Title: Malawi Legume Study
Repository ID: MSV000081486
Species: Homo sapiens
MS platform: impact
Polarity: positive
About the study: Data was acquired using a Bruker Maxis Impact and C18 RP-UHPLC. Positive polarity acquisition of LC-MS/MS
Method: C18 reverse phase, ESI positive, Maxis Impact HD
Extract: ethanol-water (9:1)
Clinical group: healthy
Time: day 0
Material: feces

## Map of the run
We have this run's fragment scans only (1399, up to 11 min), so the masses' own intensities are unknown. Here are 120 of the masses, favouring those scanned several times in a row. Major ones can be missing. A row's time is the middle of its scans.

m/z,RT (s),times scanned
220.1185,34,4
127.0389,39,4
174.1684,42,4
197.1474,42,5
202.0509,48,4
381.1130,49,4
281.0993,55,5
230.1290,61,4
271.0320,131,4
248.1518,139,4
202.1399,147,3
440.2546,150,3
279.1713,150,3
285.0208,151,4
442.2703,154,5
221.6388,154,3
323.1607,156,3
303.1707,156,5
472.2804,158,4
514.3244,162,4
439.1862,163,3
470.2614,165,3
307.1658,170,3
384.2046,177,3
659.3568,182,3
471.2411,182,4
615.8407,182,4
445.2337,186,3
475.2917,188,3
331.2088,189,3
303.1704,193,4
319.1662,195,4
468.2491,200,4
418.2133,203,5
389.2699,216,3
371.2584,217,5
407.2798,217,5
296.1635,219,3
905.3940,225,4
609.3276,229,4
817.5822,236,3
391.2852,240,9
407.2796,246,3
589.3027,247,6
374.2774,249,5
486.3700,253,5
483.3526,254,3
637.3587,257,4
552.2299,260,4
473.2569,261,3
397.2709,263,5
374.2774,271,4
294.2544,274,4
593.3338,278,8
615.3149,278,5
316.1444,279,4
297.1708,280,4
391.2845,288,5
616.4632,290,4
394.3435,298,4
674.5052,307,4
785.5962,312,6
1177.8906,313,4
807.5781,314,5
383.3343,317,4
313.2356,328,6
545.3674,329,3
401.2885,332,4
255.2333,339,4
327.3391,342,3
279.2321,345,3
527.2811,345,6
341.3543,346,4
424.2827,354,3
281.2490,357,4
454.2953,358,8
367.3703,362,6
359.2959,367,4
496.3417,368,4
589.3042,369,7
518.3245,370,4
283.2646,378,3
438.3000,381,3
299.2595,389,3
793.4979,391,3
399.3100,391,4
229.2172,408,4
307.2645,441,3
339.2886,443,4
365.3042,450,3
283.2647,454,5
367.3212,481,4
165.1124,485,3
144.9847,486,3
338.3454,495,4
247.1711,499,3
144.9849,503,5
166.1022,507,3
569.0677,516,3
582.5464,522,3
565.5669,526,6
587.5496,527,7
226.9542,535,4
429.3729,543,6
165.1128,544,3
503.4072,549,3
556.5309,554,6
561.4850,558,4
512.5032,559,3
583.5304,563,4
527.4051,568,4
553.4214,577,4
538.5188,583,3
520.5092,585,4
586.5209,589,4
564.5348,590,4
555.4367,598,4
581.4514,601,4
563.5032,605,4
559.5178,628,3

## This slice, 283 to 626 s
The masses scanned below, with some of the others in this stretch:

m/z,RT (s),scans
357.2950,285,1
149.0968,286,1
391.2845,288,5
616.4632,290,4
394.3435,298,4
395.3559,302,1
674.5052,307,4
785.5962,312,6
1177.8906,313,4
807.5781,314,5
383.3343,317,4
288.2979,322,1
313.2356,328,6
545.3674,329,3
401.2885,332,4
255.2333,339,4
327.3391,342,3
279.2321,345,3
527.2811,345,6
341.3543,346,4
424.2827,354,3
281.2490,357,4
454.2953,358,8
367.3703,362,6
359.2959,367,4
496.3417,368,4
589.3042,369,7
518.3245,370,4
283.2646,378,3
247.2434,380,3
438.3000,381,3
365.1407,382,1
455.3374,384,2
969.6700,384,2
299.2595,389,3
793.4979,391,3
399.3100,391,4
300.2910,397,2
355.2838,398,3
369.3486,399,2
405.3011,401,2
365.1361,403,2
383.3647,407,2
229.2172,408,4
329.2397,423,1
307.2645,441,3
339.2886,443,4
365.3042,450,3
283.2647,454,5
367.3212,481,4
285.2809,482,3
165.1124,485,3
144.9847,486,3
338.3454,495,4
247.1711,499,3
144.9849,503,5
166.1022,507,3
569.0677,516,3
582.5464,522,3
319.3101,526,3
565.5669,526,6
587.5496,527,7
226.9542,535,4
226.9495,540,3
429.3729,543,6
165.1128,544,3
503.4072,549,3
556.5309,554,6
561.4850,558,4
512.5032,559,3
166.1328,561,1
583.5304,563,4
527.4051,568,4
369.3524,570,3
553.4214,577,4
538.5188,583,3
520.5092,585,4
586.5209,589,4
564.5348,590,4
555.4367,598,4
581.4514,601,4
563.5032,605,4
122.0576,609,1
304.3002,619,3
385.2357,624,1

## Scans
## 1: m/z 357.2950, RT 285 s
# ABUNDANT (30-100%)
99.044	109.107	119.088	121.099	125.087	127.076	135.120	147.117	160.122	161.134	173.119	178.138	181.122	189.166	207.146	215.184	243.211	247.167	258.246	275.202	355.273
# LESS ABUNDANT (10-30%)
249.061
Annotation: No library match. No formula scored well. Small ions: 147.117 C11H15+, 127.076 C7H11O2+.

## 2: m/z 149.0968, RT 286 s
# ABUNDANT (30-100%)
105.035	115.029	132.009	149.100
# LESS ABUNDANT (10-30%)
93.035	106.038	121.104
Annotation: Ion formula probably C10H13O+. This scan alone may not settle the call.

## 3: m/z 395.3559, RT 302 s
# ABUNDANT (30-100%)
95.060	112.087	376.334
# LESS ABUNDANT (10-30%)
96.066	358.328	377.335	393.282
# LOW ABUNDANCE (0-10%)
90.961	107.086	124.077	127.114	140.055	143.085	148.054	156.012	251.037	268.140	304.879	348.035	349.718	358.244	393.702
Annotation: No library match. No formula scored well. Small ions: 143.085 C11H11+, 124.077 C7H10NO+, 107.086 C8H11+.

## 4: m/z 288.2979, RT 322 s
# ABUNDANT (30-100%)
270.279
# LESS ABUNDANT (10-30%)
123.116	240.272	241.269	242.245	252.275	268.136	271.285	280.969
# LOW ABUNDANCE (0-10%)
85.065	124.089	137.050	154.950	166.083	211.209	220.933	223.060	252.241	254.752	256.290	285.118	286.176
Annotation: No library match. No formula scored well. Precursor loses 2 H2O to 252.275.

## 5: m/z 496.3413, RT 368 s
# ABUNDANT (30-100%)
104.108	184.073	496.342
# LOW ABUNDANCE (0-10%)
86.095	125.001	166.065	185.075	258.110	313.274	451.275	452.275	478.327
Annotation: [M+H]+ of LPC 16:0, C24H50NO7P (rule-based lipid annotation).
Peak assignments: 104.108 C5H14NO+; 184.073 C5H15NO4P+; 313.274 C19H37O3+; 452.275 C21H43NO7P+ (C3H8 lost); 478.327 C24H49NO6P+ (H2O lost); 496.342 C24H51NO7P+ precursor

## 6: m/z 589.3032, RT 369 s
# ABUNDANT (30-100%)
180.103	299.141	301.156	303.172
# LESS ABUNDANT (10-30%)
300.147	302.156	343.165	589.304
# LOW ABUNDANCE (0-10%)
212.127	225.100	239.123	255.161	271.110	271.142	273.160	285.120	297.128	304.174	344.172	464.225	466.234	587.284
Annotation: Likely formula C33H40N4O6 ([M+H]+, ion C33H41N4O6+). Confidence 0.92. Likely class: Tetrapyrroles and derivatives.
Peak assignments: 180.103 C10H14NO2+; 239.123 C8H19N2O6+; 273.160 C16H21N2O2+; 297.128 C22H17O+; 299.141 C17H19N2O3+; 301.156 C17H21N2O3+; 302.156 C21H20NO+; 303.172 C17H23N2O3+; 343.165 C19H23N2O4+; 464.225 C31H30NO3+; 589.304 C33H41N4O6+ precursor

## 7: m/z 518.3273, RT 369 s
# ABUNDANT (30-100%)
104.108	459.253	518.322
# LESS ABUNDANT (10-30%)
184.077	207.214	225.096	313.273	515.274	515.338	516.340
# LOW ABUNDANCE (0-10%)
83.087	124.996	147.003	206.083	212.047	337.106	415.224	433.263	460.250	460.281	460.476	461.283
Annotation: Appears at about the same time as scan 5, and the two masses fit one molecule, C24H50NO7P, as [M+H]+ there and [M+Na]+ here. Without that clue: Tentatively the lipid LPC 18:3 (C26H48NO7P, [M+H]+). This scan alone may not settle the call. Confidence 0.55.
Peak assignments: 83.087 C6H11+; 104.108 C5H14NO+; 184.077 C12H10NO+; 206.083 C11H12NO3+; 212.047 C9H11NO3P+; 313.273 C19H37O3+; 415.224 C21H36O6P+; 459.253 C23H40O7P+ (C3H9N lost); 460.281 C23H43NO6P+ (C3H6O lost); 518.322 C26H49NO7P+ precursor

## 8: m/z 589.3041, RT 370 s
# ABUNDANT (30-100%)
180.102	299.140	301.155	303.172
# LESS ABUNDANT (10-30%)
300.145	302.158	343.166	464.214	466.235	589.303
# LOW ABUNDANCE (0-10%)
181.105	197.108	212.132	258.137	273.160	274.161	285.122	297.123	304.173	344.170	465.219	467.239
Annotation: Likely formula C33H40N4O6 ([M+H]+, ion C33H41N4O6+). Confidence 0.92. Likely class: Tetrapyrroles and derivatives.
Peak assignments: 180.102 C10H14NO2+; 273.160 C16H21N2O2+; 297.123 C17H17N2O3+; 299.140 C17H19N2O3+; 301.155 C17H21N2O3+; 303.172 C17H23N2O3+; 343.166 C19H23N2O4+; 589.303 C33H41N4O6+ precursor

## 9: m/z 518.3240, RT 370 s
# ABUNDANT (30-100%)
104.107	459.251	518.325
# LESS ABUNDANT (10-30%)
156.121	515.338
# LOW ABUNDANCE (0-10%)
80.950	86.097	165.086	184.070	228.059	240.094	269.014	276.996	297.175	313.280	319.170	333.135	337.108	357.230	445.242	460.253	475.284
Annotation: Elutes with scan 5, and the two masses fit one molecule, C24H50NO7P, as [M+H]+ there and [M+Na]+ here. Tentatively the lipid LPC 16:0 (C24H50NO7P, [M+Na]+). Confidence 0.64.
Peak assignments: 86.097 C5H12N+; 104.107 C5H14NO+; 459.251 C21H41NaO7P+ (C3H9N lost); 518.325 C24H50NNaO7P+ precursor

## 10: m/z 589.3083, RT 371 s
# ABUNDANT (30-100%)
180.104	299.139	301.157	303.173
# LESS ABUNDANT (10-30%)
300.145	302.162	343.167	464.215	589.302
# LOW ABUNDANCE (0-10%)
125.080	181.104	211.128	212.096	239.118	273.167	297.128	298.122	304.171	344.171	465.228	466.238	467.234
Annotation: Likely formula C33H40N4O6 ([M+H]+, ion C33H41N4O6+). Confidence 0.90. Likely class: Tetrapyrroles and derivatives.
Peak assignments: 239.118 C15H15N2O+; 297.128 C22H17O+; 299.139 C17H19N2O3+; 300.145 C14H22NO6+; 304.171 C21H22NO+; 343.167 C19H23N2O4+; 464.215 C26H30N3O5+; 465.228 C28H33O6+; 466.238 C31H32NO3+; 467.234 C30H31N2O3+; 589.302 C33H41N4O6+ precursor

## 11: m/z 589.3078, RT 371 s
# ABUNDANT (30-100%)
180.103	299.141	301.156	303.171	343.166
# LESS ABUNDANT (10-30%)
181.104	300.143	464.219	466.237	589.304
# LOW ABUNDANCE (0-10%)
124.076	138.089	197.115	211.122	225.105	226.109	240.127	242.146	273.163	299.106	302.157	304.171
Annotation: Likely formula C33H40N4O6 ([M+H]+, ion C33H41N4O6+). Confidence 0.89. Likely class: Tetrapyrroles and derivatives.
Peak assignments: 124.076 C7H10NO+; 138.089 C3H12N3O3+; 180.103 C10H14NO2+; 211.122 C14H15N2+; 226.109 C11H16NO4+; 273.163 C21H21+; 299.106 C21H15O2+; 303.171 C17H23N2O3+; 304.171 C21H22NO+; 343.166 C19H23N2O4+; 589.304 C33H41N4O6+ precursor

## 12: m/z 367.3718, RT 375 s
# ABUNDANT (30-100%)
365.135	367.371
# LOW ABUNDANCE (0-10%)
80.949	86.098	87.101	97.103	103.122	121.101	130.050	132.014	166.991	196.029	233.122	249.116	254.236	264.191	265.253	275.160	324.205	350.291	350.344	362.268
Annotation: Ion formula probably C23H47N2O+. This scan alone may not settle the call.

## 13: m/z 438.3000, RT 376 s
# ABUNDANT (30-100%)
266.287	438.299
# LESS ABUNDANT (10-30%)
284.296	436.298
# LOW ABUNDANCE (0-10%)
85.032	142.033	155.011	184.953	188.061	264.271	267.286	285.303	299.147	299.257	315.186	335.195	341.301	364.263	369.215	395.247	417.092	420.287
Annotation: The ion is C21H45NO6P+. This scan alone may not settle the call.

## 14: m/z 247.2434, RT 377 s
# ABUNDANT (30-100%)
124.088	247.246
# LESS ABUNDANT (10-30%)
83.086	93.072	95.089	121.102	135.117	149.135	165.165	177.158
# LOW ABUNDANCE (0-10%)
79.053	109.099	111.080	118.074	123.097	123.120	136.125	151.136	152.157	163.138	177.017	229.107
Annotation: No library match. No formula scored well. Small ions: 165.165 C12H21+, 135.117 C10H15+, 121.102 C9H13+, 83.086 C6H11+.

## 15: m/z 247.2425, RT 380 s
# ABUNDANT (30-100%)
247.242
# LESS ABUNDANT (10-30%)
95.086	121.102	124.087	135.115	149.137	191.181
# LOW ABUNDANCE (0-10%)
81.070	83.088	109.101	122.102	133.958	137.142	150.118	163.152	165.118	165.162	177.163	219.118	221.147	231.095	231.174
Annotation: The ion is C18H31+. This scan alone may not settle the call.

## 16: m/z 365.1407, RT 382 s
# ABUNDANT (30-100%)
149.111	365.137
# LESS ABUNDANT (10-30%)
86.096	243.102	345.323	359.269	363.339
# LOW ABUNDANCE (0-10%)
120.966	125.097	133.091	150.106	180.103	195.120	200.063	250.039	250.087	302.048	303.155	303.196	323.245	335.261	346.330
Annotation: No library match. No formula scored well. Small ions: 125.097 C8H13O+, 86.096 C5H12N+.

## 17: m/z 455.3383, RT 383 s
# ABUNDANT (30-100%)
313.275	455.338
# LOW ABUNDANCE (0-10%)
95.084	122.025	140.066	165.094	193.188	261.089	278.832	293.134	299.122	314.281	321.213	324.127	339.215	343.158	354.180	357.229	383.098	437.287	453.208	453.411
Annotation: Ion formula probably C24H48NaO6+. This scan alone may not settle the call.

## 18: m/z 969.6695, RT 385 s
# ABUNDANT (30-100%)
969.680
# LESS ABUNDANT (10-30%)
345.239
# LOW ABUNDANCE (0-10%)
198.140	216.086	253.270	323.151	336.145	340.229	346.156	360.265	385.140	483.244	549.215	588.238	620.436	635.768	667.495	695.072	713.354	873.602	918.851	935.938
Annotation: The ion is C48H98NaO17+. Another ion of the same compound would help confirm this.

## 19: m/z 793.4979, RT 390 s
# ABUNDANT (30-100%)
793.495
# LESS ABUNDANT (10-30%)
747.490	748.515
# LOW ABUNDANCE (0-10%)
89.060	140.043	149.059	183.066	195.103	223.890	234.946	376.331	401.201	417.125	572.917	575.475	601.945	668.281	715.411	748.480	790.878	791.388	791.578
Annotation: Ion formula probably C42H75NaO10P+. Another ion of the same compound would help confirm this.

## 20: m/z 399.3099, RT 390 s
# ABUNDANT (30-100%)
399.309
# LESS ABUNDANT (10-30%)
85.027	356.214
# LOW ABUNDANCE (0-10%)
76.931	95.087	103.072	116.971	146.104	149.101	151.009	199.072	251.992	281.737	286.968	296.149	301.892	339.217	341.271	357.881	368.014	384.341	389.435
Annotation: Ion formula probably C21H44NaO5+. Another ion of the same compound would help confirm this.

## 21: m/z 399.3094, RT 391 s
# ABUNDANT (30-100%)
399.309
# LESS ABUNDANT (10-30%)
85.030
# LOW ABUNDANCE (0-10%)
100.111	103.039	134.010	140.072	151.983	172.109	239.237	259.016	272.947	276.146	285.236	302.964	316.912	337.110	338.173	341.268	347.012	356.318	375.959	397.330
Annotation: Ion formula probably C21H44NaO5+. Another ion of the same compound would help confirm this.

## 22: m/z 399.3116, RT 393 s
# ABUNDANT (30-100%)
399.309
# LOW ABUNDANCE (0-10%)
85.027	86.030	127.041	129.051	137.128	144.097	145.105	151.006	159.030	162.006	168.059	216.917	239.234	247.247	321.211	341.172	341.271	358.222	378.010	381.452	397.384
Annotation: Ion formula probably C21H44NaO5+. Another ion of the same compound would help confirm this.

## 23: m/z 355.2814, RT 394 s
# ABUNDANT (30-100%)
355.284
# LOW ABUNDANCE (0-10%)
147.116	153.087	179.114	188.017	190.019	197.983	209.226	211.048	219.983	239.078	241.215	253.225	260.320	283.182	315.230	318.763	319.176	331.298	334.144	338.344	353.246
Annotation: Ion formula probably C21H39O4+. This scan alone may not settle the call.

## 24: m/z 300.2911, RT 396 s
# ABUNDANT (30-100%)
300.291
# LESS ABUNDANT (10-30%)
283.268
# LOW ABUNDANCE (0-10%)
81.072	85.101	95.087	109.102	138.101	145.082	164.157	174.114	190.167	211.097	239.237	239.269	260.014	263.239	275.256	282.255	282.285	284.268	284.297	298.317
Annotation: The ion is C18H38NO2+.

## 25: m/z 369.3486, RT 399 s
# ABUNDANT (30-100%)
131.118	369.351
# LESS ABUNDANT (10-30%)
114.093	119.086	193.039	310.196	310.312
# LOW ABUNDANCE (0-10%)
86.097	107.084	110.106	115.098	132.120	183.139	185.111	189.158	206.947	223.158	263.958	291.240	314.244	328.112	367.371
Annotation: Likely formula C22H44N2O2 ([M+H]+, ion C22H45N2O2+). This scan alone may not settle the call. Confidence 0.73.
Peak assignments: 86.097 C5H12N+; 107.084 C8H11+; 119.086 C9H11+; 131.118 C6H15N2O+; 183.139 C11H19O2+; 310.312 C20H40NO+ (C2H5NO lost); 369.351 C22H45N2O2+ precursor

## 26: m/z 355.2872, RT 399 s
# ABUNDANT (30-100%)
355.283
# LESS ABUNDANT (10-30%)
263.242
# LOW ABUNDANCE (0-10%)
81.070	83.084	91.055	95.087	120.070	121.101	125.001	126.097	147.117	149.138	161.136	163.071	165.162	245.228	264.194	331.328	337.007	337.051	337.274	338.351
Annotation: Ion formula probably C21H39O4+.

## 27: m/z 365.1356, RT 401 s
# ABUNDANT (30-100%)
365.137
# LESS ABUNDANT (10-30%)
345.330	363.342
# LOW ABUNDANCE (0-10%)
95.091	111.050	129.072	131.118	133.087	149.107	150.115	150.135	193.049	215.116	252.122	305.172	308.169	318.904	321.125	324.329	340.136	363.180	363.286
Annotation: Ion formula probably C20H22NaO5+. Another ion of the same compound would help confirm this.

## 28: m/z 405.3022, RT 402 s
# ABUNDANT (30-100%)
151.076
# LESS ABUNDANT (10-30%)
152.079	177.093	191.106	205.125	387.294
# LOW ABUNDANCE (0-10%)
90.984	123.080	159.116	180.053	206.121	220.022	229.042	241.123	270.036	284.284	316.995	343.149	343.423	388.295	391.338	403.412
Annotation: Ion formula probably C25H41O4+. Confidence 0.54.
Ranked candidates for C25H40O4 [M+H]+: 11'-Carboxy-gamma-chromanol, Cc1c(O)cc2c(c1C)OC(C)(CCCC(C)CCCC(C)CCC(=O)O)CC2 (0.15); other (0.85)
Peak assignments: 123.080 C8H11O+; 151.076 C9H11O2+; 159.116 C12H15+; 191.106 C12H15O2+

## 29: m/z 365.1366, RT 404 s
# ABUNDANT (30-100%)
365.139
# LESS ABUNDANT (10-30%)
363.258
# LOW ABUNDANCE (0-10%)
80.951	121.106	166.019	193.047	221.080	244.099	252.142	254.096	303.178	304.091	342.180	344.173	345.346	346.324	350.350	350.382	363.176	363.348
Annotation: The ion is C20H22NaO5+. Another ion of the same compound would help confirm this.

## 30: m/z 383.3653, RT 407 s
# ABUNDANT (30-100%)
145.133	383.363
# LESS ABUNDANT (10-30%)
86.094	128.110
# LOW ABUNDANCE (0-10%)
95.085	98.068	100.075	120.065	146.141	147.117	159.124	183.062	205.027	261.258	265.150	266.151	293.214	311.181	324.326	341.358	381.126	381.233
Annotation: Likely formula C23H46N2O2 ([M+H]+, ion C23H47N2O2+). This scan alone may not settle the call. Confidence 0.76.
Ranked candidates for C23H46N2O2 [M+H]+: CCCCCCCCCCCCCCCC(=O)NCCCCCNC(C)=O (in silico) (0.09); other (0.91)
Peak assignments: 100.075 C5H10NO+; 145.133 C7H17N2O+; 147.117 C11H15+; 324.326 C21H42NO+ (C2H5NO lost); 383.363 C23H47N2O2+ precursor

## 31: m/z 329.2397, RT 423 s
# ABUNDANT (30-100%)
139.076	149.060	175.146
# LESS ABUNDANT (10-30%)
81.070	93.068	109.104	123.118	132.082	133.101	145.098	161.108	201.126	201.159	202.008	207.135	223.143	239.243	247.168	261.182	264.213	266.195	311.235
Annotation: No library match. No formula scored well. Small ions: 123.118 C9H15+, 81.070 C6H9+.

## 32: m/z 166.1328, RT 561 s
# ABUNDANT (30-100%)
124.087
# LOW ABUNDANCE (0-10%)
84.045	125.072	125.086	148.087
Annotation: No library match. No formula scored well.

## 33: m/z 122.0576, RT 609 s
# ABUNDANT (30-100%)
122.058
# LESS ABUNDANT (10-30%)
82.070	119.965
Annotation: Ion formula probably C5H9NNaO+. Another ion of the same compound would help confirm this.

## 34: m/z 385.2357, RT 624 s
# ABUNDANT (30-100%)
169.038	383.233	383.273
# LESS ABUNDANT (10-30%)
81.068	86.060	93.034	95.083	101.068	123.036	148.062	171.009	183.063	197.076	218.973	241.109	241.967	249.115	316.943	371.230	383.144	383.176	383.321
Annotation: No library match. No formula scored well. Small ions: 93.034 C6H5O+, 86.060 C4H8NO+.

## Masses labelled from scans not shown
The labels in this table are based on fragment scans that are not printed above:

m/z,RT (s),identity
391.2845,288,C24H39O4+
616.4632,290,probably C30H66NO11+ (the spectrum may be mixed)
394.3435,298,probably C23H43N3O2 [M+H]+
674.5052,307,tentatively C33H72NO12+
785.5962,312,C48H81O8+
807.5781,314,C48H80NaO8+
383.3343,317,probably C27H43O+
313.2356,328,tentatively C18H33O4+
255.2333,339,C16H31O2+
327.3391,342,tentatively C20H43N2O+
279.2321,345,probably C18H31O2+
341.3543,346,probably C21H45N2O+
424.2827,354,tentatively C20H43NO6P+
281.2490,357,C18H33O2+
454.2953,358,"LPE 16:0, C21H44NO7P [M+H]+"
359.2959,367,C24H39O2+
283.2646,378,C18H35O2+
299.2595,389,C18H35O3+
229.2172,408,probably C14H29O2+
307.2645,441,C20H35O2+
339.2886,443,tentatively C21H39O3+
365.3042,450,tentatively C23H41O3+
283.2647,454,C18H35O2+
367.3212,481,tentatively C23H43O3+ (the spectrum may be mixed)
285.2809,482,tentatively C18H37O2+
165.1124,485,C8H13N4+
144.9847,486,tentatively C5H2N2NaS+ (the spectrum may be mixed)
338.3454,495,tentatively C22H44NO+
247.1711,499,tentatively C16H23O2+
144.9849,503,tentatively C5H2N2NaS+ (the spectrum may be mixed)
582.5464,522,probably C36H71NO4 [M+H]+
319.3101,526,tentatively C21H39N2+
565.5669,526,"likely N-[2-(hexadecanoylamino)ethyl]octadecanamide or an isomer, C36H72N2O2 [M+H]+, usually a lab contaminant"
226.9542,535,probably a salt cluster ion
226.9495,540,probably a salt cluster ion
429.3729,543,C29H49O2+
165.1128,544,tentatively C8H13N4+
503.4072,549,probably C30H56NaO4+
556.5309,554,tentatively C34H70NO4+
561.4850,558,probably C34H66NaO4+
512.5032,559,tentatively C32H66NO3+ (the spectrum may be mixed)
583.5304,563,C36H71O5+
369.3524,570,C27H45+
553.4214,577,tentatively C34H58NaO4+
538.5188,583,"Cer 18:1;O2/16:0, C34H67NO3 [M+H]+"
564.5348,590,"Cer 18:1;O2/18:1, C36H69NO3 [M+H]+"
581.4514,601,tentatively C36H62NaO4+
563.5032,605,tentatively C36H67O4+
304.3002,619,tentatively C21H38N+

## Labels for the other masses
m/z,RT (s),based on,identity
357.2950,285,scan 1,unassigned
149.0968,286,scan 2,tentatively C10H13O+
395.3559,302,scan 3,unassigned
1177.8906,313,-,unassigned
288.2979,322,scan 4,unassigned
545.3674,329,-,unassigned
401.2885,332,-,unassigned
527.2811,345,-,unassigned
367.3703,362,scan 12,tentatively C23H47N2O+
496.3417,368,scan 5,"LPC 16:0, C24H50NO7P [M+H]+"
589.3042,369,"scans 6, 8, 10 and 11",probably C33H40N4O6 [M+H]+
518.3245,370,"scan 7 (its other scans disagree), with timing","tentatively LPC 18:3, C26H48NO7P [M+H]+, though it may just be [M+Na]+ of the molecule that gives 496.3417 (LPC 16:0)"
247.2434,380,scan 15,probably C18H31+
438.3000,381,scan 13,probably C21H45NO6P+
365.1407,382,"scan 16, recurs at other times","unassigned (perhaps background, or a peak's tail)"
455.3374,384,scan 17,tentatively C24H48NaO6+
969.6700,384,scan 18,probably C48H98NaO17+
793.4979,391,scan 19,tentatively C42H75NaO10P+
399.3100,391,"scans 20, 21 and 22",tentatively C21H44NaO5+
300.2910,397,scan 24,probably C18H38NO2+
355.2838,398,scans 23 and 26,tentatively C21H39O4+
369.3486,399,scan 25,probably C22H44N2O2 [M+H]+
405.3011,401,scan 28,tentatively C25H41O4+
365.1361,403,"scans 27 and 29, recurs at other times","tentatively C20H22NaO5+ (perhaps background, or a peak's tail)"
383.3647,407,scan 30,probably C23H46N2O2 [M+H]+
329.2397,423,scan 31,unassigned
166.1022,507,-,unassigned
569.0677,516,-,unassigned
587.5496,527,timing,"probably [M+Na]+ of the molecule that gives 565.5669 (likely N-[2-(hexadecanoylamino)ethyl]octadecanamide or an isomer), usually a lab contaminant"
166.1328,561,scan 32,unassigned
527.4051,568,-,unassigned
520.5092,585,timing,probably [M+H-H2O]+ of the molecule that gives 538.5188 (Cer 18:1;O2/16:0)
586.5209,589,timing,probably [M+Na]+ of the molecule that gives 564.5348 (Cer 18:1;O2/18:1)
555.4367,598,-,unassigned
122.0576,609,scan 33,tentatively C5H9NNaO+
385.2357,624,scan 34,unassigned

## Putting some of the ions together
- At 526 s, 2 masses probably come from one molecule, likely N-[2-(hexadecanoylamino)ethyl]octadecanamide or an isomer (C36H72N2O2), usually a lab contaminant: 565.5669 [M+H]+ and 587.5496 [M+Na]+.
- At 583 s, 2 masses probably come from one molecule, Cer 18:1;O2/16:0 (C34H67NO3): 538.5188 [M+H]+ and 520.5092 [M+H-H2O]+.
- At 590 s, 2 masses probably come from one molecule, Cer 18:1;O2/18:1 (C36H69NO3): 564.5348 [M+H]+ and 586.5209 [M+Na]+.